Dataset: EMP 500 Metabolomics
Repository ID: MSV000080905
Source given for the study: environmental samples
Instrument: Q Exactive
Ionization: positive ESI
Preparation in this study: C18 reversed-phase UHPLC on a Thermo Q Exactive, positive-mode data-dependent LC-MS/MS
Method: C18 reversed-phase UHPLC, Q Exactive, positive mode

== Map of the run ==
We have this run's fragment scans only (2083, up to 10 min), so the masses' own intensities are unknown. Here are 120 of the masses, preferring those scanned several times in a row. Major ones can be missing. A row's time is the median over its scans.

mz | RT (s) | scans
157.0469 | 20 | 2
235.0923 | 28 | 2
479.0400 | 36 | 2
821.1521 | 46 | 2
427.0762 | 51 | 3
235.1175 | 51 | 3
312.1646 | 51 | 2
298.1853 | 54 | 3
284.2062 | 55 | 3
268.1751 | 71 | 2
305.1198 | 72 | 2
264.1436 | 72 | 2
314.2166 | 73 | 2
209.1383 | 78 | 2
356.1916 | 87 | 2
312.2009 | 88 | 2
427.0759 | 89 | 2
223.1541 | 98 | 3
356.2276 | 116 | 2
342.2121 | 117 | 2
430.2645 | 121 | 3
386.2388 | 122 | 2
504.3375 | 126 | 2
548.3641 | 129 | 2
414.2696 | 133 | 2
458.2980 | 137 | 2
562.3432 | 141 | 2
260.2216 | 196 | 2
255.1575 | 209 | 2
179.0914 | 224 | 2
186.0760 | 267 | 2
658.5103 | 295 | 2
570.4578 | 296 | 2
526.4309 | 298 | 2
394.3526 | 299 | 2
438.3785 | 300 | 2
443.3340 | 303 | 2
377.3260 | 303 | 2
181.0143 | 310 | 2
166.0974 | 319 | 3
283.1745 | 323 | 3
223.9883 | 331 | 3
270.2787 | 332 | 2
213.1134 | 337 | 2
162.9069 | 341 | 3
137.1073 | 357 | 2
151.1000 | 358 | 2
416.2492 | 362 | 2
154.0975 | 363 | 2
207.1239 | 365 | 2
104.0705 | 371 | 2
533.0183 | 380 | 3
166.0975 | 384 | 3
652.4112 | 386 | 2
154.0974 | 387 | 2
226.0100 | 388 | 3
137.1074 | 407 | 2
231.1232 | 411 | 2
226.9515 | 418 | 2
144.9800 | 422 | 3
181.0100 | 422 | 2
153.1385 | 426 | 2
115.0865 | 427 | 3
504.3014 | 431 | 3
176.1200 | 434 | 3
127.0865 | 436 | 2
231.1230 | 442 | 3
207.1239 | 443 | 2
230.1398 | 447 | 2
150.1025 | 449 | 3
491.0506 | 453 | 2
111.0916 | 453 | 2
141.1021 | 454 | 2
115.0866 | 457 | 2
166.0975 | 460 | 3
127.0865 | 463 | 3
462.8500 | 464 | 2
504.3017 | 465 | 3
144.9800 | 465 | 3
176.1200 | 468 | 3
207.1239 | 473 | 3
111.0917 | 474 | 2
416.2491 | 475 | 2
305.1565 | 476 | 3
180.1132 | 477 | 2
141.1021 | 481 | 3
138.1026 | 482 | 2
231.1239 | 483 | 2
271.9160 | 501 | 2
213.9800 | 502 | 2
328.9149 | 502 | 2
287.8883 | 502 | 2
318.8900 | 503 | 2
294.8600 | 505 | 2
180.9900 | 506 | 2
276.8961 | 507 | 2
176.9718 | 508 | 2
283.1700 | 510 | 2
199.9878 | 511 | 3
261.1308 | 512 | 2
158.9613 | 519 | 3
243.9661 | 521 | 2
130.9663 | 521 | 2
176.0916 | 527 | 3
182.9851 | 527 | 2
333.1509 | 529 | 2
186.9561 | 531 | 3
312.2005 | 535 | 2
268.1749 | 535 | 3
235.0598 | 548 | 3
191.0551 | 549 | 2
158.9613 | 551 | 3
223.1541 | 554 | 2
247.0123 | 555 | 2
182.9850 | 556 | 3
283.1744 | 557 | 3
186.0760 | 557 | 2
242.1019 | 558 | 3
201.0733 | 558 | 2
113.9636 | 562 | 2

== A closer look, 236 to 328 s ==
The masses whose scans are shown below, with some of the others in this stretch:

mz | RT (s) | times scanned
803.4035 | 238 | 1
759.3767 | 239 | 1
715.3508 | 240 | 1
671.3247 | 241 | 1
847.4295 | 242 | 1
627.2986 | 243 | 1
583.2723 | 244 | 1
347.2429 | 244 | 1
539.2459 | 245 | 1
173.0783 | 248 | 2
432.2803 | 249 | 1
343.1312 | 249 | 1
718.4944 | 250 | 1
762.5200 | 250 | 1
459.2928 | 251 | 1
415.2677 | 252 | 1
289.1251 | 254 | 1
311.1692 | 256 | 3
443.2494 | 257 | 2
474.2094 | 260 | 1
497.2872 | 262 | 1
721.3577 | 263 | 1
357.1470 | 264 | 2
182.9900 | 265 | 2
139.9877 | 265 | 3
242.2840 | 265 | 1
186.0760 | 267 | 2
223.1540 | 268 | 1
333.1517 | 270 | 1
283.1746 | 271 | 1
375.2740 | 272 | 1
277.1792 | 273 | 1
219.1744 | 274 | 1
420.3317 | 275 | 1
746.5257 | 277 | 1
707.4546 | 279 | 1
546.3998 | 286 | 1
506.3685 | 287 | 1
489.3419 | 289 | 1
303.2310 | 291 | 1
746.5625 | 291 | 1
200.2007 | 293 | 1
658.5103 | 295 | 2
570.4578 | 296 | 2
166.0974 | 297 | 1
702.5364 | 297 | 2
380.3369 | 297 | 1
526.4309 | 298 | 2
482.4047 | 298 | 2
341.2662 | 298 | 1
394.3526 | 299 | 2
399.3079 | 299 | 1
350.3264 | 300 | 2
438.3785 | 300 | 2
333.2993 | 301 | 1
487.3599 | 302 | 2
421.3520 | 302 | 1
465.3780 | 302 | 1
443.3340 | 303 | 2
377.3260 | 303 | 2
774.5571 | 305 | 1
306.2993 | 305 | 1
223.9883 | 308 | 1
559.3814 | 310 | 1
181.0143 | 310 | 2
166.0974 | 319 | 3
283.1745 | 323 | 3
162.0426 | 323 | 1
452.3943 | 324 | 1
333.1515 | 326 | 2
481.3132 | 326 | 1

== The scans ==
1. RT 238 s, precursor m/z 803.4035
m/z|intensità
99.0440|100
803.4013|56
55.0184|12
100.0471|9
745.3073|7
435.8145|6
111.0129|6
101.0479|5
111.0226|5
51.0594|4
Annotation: Small ions: 99.0440 C5H7O2+, 55.0184 C3H3O+. No confident formula. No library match.

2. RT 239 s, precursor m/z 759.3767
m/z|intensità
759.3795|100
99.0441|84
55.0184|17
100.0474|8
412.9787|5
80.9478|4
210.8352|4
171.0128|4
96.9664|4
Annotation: Small ions: 99.0441 C5H7O2+, 55.0184 C3H3O+. Formula candidates: C30H64O19P+, score 0.16; C35H60NaO16+, score 0.11. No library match.

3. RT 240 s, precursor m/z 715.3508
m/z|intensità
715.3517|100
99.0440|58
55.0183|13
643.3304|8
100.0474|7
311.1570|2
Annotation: Small ions: 99.0440 C5H7O2+, 55.0183 C3H3O+. No confident formula. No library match.

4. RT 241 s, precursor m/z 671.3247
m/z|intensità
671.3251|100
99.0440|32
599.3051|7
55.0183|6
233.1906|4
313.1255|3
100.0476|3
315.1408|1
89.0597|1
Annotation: Small ions: 99.0440 C5H7O2+, 55.0183 C3H3O+. No confident formula. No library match.

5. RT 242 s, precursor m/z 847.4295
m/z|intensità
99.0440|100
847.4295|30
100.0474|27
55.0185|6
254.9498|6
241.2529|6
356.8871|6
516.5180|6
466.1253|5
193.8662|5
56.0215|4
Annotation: Small ions: 99.0440 C5H7O2+, 55.0185 C3H3O+. No confident formula. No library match.

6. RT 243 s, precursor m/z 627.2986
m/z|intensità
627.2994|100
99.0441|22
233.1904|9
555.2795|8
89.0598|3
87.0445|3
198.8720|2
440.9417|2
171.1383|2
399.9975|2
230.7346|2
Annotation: C29H48NaO13+; most likely C29H48O13 as [M+Na]+. No structure assigned. This scan alone may not settle the call.
Peak assignments:
- 87.0445: C4H7O2+
- 89.0598: C4H9O2+
- 99.0441: C5H7O2+
- 171.1383: C10H19O2+
- 233.1904: C16H25O+
- 627.2994: C29H48NaO13+ precursor

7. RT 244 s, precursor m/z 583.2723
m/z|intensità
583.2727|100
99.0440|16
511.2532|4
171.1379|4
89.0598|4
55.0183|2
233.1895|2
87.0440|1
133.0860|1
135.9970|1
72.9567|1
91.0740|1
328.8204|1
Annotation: C27H44NaO12+; most likely C27H44O12 as [M+Na]+. No structure assigned. Likely class: Carboxylic acids and derivatives.
Candidates for C27H44O12 [M+Na]+, with the chance of each:
- C=CC(=O)OCCOCCOCC(CC)(COCCOCCOC(=O)C=C)COCCOCCOC(=O)C=C: 0.45
- C=CC(=O)OCCOC(C)OCC(CC)(COC(C)OCCOC(=O)C=C)COC(C)OCCOC(=O)C=C: 0.04
- C=CC(=O)OCCOC(C)COC(CC)(OCC(C)OCCOC(=O)C=C)OCC(C)OCCOC(=O)C=C: 0.03
- something else: 0.48
Peak assignments:
- 55.0183: C3H3O+
- 87.0440: C4H7O2+
- 89.0598: C4H9O2+
- 99.0440: C5H7O2+
- 171.1379: C10H19O2+
- 233.1895: C16H25O+
- 583.2727: C27H44NaO12+ precursor

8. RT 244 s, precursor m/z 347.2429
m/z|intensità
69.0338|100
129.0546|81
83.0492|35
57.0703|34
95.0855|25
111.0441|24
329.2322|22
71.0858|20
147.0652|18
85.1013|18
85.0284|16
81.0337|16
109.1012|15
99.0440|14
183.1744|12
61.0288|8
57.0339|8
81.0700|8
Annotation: C18H35O6+; most likely C18H34O6 as [M+H]+. No structure assigned.
Candidates, with the chance of each:
- Sorbitan monolaurate, CCCCCCCCCCCC(=O)OCC(O)C1OCC(O)C1O as [M+H]+: 0.43
- CCCCCCCCCCCC(=O)OC(CO)C1OCC(O)C1O as [M+H]+: 0.09
- CCCCCCCCCCCC(=O)OC(CO)C(O)C(O)C(O)CO as [M+H-H2O]+: 0.08
- (3,4,5-trihydroxyoxan-2-yl)methyl dodecanoate, CCCCCCCCCCCC(=O)OCC1OCC(O)C(O)C1O as [M+H]+: 0.05
- [(2R,3R,4R,5S)-2,3,4,5,6-pentahydroxyhexyl] dodecanoate, CCCCCCCCCCCC(=O)OCC(O)C(O)C(O)C(O)CO as [M+H-H2O]+: 0.05
- something else: 0.30
Peak assignments:
- 57.0339: C3H5O+
- 57.0703: C4H9+
- 61.0288: C2H5O2+
- 69.0338: C4H5O+
- 71.0858: C5H11+
- 81.0337: C5H5O+
- 81.0700: C6H9+
- 83.0492: C5H7O+
- 85.0284: C4H5O2+
- 85.1013: C6H13+
- 95.0855: C7H11+
- 99.0440: C5H7O2+
- 109.1012: C8H13+
- 111.0441: C6H7O2+
- 129.0546: C6H9O3+
- 147.0652: C6H11O4+
- 183.1744: C12H23O+
- 329.2322: C18H33O5+ (H2O lost)

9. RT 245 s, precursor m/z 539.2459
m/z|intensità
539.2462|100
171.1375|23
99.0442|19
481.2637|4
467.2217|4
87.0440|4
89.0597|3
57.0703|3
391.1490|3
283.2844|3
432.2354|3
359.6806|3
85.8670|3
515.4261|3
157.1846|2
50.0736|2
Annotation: C25H40NaO11+; most likely C25H40O11 as [M+Na]+. No structure assigned. This ion alone may not settle the call.
Peak assignments:
- 57.0703: C4H9+
- 87.0440: C4H7O2+
- 89.0597: C4H9O2+
- 99.0442: C5H7O2+
- 171.1375: C10H19O2+
- 432.2354: C21H36O9+•
- 539.2462: C25H40NaO11+ precursor

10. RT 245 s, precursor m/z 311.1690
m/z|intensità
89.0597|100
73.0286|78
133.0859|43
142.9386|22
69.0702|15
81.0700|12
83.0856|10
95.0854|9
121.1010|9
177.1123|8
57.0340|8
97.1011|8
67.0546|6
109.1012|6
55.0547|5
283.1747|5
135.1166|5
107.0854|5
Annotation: C13H27O8+; most likely C13H26O8 as [M+H]+. No structure assigned.
Candidates for C13H26O8 [M+H]+, with the chance of each:
- O=COCCOCCOCCOCCOCCOCCO: 0.48
- O=C(O)CCOCCOCCOCCOCCOCCO: 0.04
- something else: 0.48
Peak assignments:
- 55.0547: C4H7+
- 57.0340: C3H5O+
- 67.0546: C5H7+
- 69.0702: C5H9+
- 73.0286: C3H5O2+
- 81.0700: C6H9+
- 83.0856: C6H11+
- 89.0597: C4H9O2+
- 95.0854: C7H11+
- 97.1011: C7H13+
- 107.0854: C8H11+
- 109.1012: C8H13+
- 121.1010: C9H13+
- 135.1166: C10H15+
- 177.1123: C8H17O4+
- 283.1747: C12H27O7+ (CO lost)

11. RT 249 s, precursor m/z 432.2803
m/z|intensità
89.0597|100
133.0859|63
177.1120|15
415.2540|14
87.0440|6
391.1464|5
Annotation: Likely Nonaethylene glycol, OCCOCCOCCOCCOCCOCCOCCOCCOCCO (C18H38O10, [M+NH4]+).
Candidates for C18H38O10 [M+NH4]+, with the chance of each:
- Nonaethylene glycol, OCCOCCOCCOCCOCCOCCOCCOCCOCCO: 0.88
- something else: 0.12
Peak assignments:
- 87.0440: C4H7O2+
- 89.0597: C4H9O2+ (piece *CCOCCO)
- 177.1120: C8H17O4+ (piece *CCOCCOCCOCCO)
- 415.2540: C18H39O10+ (NH3 lost)

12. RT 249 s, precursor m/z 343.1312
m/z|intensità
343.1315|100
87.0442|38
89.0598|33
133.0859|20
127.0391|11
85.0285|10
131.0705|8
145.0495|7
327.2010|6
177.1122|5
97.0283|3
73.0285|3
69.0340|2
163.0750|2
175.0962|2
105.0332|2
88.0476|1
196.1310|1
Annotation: Small ions: 131.0705 C6H11O3+, 127.0391 C6H7O3+, 97.0283 C5H5O2+, 89.0598 C4H9O2+, 87.0442 C4H7O2+, 85.0285 C4H5O2+, 73.0285 C3H5O2+. Formula candidates: C16H24O6P+, score 0.24; C15H23N2O5S+, score 0.12. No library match.

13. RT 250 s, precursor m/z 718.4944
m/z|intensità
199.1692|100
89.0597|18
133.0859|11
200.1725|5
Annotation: Tentatively CCCCCCCCCC(=O)OCCOCCOCCOCCOCCOCCOCCOCCOCCOCCOCCOCCO (C34H68O14, [M+NH4]+).
Candidates for C34H68O14 [M+NH4]+, with the chance of each:
- CCCCCCCCCC(=O)OCCOCCOCCOCCOCCOCCOCCOCCOCCOCCOCCOCCO: 0.63
- something else: 0.37
Peak assignments:
- 89.0597: C4H9O2+
- 199.1692: C12H23O2+

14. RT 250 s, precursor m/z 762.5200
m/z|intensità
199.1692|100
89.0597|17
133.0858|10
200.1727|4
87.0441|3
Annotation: Likely CCCCCCCCCC(=O)OCCOCCOCCOCCOCCOCCOCCOCCOCCOCCOCCOCCOCCO (C36H72O15, [M+NH4]+). Likely class: Fatty Acyls.
Candidates for C36H72O15 [M+NH4]+, with the chance of each:
- CCCCCCCCCC(=O)OCCOCCOCCOCCOCCOCCOCCOCCOCCOCCOCCOCCOCCO: 0.73
- something else: 0.27
Peak assignments:
- 89.0597: C4H9O2+ (piece *CCOCCO)
- 199.1692: C12H23O2+ (piece *CCOC(=O)CCCCCCCCC)

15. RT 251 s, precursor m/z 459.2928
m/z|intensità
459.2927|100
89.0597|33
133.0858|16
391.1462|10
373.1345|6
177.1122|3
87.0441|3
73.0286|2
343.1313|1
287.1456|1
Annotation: Small ions: 89.0597 C4H9O2+, 87.0441 C4H7O2+. No confident formula. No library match.

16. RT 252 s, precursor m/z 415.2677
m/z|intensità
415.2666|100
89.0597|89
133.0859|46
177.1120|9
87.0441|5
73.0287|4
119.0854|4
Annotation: Small ions: 89.0597 C4H9O2+, 87.0441 C4H7O2+. Formula candidates: C22H39O7+, score 0.42. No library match.

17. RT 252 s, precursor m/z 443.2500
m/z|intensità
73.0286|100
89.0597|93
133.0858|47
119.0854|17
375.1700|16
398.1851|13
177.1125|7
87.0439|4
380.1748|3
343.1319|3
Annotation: C19H39O11+; most likely C19H38O11 as [M+H]+. No structure assigned.
Candidates for C19H38O11 [M+H]+, with the chance of each:
- O=COCCOCCOCCOCCOCCOCCOCCOCCOCCO (in silico): 0.17
- O=C(O)CCOCCOCCOCCOCCOCCOCCOCCOCCO: 0.05
- something else: 0.78
Peak assignments:
- 73.0286: C3H5O2+
- 89.0597: C4H9O2+
- 119.0854: C9H11+
- 177.1125: C8H17O4+

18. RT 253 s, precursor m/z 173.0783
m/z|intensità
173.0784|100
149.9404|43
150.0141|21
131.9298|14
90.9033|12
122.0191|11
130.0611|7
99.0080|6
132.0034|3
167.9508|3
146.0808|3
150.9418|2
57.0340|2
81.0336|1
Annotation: Ion formula probably C6H14NaO4+. This scan alone may not settle the call. Much of the strong signal is not assigned to this ion.

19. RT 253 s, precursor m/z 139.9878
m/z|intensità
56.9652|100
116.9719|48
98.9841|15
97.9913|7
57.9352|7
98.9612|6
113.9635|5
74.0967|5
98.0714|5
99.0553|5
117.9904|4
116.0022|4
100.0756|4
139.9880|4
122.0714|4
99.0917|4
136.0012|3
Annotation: Reads as inorganic or metal-containing ion.

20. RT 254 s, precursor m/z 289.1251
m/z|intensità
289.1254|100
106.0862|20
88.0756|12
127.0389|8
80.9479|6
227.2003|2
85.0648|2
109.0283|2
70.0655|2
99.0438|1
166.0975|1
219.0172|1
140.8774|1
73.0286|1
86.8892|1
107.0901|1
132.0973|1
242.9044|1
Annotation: Composition C11H22NaO7+; not identified further. This ion alone may not settle the call.

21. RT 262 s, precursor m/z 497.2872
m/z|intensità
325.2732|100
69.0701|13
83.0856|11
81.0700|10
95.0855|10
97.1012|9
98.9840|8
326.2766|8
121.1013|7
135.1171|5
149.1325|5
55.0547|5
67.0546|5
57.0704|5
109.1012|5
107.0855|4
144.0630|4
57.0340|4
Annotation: Tentatively the lipid LPG 17:1 (C23H45O9P, [M+H]+).
Peak assignments:
- 55.0547: C4H7+
- 57.0340: C3H5O+
- 57.0704: C4H9+
- 67.0546: C5H7+
- 69.0701: C5H9+
- 81.0700: C6H9+
- 83.0856: C6H11+
- 95.0855: C7H11+
- 97.1012: C7H13+
- 98.9840: H4O4P+
- 107.0855: C8H11+
- 109.1012: C8H13+
- 121.1013: C9H13+
- 135.1171: C10H15+
- 149.1325: C11H17+
- 325.2732: C20H37O3+

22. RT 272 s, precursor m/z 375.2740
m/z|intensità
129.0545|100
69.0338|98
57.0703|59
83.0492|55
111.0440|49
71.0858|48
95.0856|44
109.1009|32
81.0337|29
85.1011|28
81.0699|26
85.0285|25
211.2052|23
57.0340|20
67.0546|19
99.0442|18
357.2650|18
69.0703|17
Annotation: Composition C20H39O6+; not identified further.
Peak assignments:
- 57.0340: C3H5O+
- 57.0703: C4H9+
- 67.0546: C5H7+
- 69.0338: C4H5O+
- 69.0703: C5H9+
- 71.0858: C5H11+
- 81.0337: C5H5O+
- 81.0699: C6H9+
- 83.0492: C5H7O+
- 85.0285: C4H5O2+
- 85.1011: C6H13+
- 95.0856: C7H11+
- 99.0442: C5H7O2+
- 109.1009: C8H13+
- 111.0440: C6H7O2+
- 129.0545: C6H9O3+
- 211.2052: C14H27O+
- 357.2650: C20H37O5+ (H2O lost)

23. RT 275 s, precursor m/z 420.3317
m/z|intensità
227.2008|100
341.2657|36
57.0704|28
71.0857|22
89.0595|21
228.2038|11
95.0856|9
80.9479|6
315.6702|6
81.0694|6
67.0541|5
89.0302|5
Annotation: Composition C22H46NO6+; not identified further.
Peak assignments:
- 57.0704: C4H9+
- 67.0541: C5H7+
- 71.0857: C5H11+
- 81.0694: C6H9+
- 95.0856: C7H11+
- 227.2008: C14H27O2+

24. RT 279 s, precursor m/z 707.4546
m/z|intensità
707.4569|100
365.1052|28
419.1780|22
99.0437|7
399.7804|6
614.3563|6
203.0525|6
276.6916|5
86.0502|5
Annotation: Composition C34H68NaO13+; not identified further. This ion alone may not settle the call.

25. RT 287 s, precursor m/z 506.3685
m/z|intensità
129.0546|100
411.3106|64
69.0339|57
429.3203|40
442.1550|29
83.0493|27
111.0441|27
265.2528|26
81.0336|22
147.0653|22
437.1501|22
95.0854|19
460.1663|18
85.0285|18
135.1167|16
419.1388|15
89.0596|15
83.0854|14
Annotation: C26H52NO8+; most likely C26H48O8 as [M+NH4]+. No structure assigned.
Peak assignments:
- 69.0339: C4H5O+
- 81.0336: C5H5O+
- 83.0493: C5H7O+
- 83.0854: C6H11+
- 85.0285: C4H5O2+
- 89.0596: C4H9O2+
- 95.0854: C7H11+
- 111.0441: C6H7O2+
- 129.0546: C6H9O3+
- 135.1167: C10H15+
- 147.0653: C6H11O4+
- 265.2528: C18H33O+
- 411.3106: C24H43O5+
- 429.3203: C24H45O6+ (C2H7NO2 lost)

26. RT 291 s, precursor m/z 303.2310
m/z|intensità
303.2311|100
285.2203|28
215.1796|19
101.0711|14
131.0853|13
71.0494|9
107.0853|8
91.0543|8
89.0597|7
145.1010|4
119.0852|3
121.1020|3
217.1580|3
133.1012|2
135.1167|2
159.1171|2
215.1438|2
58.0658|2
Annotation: Composition C20H31O2+; not identified further.
Peak assignments:
- 71.0494: C4H7O+
- 91.0543: C7H7+
- 107.0853: C8H11+
- 119.0852: C9H11+
- 121.1020: C9H13+
- 131.0853: C10H11+
- 135.1167: C10H15+
- 145.1010: C11H13+
- 159.1171: C12H15+
- 215.1438: C15H19O+ (C5H12O lost)
- 215.1796: C16H23+ (C4H8O2 lost)
- 217.1580: C15H21O+ (C5H10O lost)
- 285.2203: C20H29O+ (H2O lost)
- 303.2311: C20H31O2+ precursor

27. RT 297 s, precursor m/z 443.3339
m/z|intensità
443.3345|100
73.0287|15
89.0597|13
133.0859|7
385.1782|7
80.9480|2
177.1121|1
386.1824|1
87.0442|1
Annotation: C23H48NaO6+; most likely C23H48O6 as [M+Na]+. No structure assigned. Likely class: Organooxygen compounds. This ion alone may not settle the call.
Peak assignments:
- 73.0287: C3H5O2+
- 87.0442: C4H7O2+
- 443.3345: C23H48NaO6+ precursor

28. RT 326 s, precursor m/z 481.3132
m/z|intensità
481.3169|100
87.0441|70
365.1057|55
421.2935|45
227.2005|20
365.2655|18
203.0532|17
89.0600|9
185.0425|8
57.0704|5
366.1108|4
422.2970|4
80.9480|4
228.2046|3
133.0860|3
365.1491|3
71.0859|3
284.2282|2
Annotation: Neutral losses: C2H4O2 to 421.2935. Small ions: 89.0600 C4H9O2+, 87.0441 C4H7O2+, 57.0704 C4H9+. No confident formula. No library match.

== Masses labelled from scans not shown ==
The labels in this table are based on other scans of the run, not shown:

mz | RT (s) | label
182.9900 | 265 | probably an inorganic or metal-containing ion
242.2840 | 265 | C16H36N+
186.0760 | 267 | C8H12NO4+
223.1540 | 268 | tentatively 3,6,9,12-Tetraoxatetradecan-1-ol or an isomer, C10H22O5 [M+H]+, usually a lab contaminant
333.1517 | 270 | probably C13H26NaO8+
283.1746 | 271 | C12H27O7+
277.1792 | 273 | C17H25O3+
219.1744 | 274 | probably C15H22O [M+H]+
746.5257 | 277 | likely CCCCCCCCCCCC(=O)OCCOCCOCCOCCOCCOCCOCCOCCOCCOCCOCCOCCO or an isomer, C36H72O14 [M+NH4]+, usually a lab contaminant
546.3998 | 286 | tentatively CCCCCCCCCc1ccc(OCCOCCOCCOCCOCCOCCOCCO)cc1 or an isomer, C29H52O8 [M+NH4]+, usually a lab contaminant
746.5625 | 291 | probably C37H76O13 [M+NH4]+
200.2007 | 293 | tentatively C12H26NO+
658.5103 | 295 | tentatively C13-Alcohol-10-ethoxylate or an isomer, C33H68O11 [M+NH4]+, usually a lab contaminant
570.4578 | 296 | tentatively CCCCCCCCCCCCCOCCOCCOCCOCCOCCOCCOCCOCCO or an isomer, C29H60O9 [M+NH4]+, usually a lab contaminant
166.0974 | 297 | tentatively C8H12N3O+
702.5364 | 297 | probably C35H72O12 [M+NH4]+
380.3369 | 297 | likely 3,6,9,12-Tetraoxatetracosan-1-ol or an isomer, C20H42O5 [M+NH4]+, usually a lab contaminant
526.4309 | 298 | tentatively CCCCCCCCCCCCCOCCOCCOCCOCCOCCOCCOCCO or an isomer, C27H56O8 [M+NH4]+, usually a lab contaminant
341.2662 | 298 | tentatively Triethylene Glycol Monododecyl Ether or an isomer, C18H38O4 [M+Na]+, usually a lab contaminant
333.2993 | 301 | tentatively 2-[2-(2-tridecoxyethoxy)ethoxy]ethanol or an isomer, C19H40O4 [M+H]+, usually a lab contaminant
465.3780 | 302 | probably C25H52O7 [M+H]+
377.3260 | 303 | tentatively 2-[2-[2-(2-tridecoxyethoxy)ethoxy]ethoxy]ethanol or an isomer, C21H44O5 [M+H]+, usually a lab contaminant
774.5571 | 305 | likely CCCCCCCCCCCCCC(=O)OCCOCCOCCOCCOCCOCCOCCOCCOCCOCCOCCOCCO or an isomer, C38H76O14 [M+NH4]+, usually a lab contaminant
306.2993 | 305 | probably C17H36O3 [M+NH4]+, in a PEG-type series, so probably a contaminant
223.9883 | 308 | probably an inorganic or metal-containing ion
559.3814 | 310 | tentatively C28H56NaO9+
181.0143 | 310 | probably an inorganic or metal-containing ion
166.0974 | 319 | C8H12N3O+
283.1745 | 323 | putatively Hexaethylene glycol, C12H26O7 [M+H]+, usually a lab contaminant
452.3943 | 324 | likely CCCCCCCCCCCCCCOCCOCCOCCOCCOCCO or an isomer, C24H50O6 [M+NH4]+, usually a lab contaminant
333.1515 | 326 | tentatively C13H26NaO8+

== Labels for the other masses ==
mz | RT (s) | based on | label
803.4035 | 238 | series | probably an ethoxylated polymer, in a series 44.026 Da apart in neutral mass
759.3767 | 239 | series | probably an ethoxylated polymer, in a series 44.026 Da apart in neutral mass
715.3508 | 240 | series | probably an ethoxylated polymer, in a series 44.026 Da apart in neutral mass
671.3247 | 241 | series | probably an ethoxylated polymer, in a series 44.026 Da apart in neutral mass
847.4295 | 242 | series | probably an ethoxylated polymer, in a series 44.026 Da apart in neutral mass
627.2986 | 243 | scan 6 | probably C29H48O13 [M+Na]+, in a PEG-type series, so probably a contaminant
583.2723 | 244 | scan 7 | probably C27H44O12 [M+Na]+, in a PEG-type series, so probably a contaminant
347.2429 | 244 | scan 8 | probably C18H34O6 [M+H]+
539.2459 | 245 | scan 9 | probably C25H40O11 [M+Na]+, in a PEG-type series, so probably a contaminant
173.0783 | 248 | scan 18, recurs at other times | tentatively C6H14NaO4+ (the spectrum may be mixed) (perhaps background, or a peak's tail)
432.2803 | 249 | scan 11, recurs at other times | likely Nonaethylene glycol, C18H38O10 [M+NH4]+, usually a lab contaminant (perhaps background, or a peak's tail)
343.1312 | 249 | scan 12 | unknown
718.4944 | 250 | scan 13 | tentatively CCCCCCCCCC(=O)OCCOCCOCCOCCOCCOCCOCCOCCOCCOCCOCCOCCO, C34H68O14 [M+NH4]+, usually a lab contaminant
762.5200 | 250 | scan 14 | likely CCCCCCCCCC(=O)OCCOCCOCCOCCOCCOCCOCCOCCOCCOCCOCCOCCOCCO, C36H72O15 [M+NH4]+, usually a lab contaminant
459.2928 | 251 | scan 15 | unknown
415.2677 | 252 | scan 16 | unknown
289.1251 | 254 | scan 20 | probably C11H22NaO7+
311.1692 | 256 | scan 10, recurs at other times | probably C13H26O8 [M+H]+ (perhaps background, or a peak's tail)
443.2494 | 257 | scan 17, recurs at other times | probably C19H38O11 [M+H]+ (perhaps background, or a peak's tail)
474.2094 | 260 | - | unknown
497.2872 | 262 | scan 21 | tentatively LPG 17:1, C23H45O9P [M+H]+
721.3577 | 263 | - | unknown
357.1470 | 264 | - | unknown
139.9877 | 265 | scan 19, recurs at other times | probably an inorganic or metal-containing ion (perhaps background, or a peak's tail)
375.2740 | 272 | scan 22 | C20H39O6+
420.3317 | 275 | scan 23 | C22H46NO6+
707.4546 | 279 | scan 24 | probably C34H68NaO13+
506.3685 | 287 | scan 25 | probably C26H48O8 [M+NH4]+
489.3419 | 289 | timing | probably [M+H]+ of the molecule that gives 506.3685 (C26H48O8)
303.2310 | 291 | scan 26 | C20H31O2+
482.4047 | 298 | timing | probably [M+NH4]+ of the molecule that gives 465.3780 (C25H52O7)
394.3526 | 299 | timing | probably [M+NH4]+ of the molecule that gives 377.3260 (C21H44O5), usually a lab contaminant
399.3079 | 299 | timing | probably [M+Na]+ of the molecule that gives 377.3260 (C21H44O5), usually a lab contaminant
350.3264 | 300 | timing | probably [M+NH4]+ of the molecule that gives 333.2993 (tentatively 2-[2-(2-tridecoxyethoxy)ethoxy]ethanol or an isomer), usually a lab contaminant
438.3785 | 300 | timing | probably [M+NH4]+ of the molecule that gives 443.3340 (C23H48O6)
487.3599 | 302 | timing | probably [M+Na]+ of the molecule that gives 465.3780 (C25H52O7)
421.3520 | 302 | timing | probably [M+H]+ of the molecule that gives 443.3340 (C23H48O6)
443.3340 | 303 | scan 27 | probably C23H48O6 [M+Na]+
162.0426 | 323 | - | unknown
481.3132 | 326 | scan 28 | unknown

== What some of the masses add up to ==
- At 287 s, 2 masses probably come from one molecule, C26H48O8: 506.3685 [M+NH4]+ and 489.3419 [M+H]+.
- At 301 s, 2 masses probably come from one molecule, tentatively 2-[2-(2-tridecoxyethoxy)ethoxy]ethanol or an isomer (C19H40O4), usually a lab contaminant: 333.2993 [M+H]+ and 350.3264 [M+NH4]+.
- At 302 s, 3 masses probably come from one molecule, C25H52O7: 465.3780 [M+H]+, 487.3599 [M+Na]+ and 482.4047 [M+NH4]+.
- At 303 s, 3 masses probably come from one molecule, C23H48O6: 443.3340 [M+Na]+, 421.3520 [M+H]+ and 438.3785 [M+NH4]+.
- At 303 s, 3 masses probably come from one molecule, tentatively 2-[2-[2-(2-tridecoxyethoxy)ethoxy]ethoxy]ethanol or an isomer (C21H44O5), usually a lab contaminant: 377.3260 [M+H]+, 399.3079 [M+Na]+ and 394.3526 [M+NH4]+.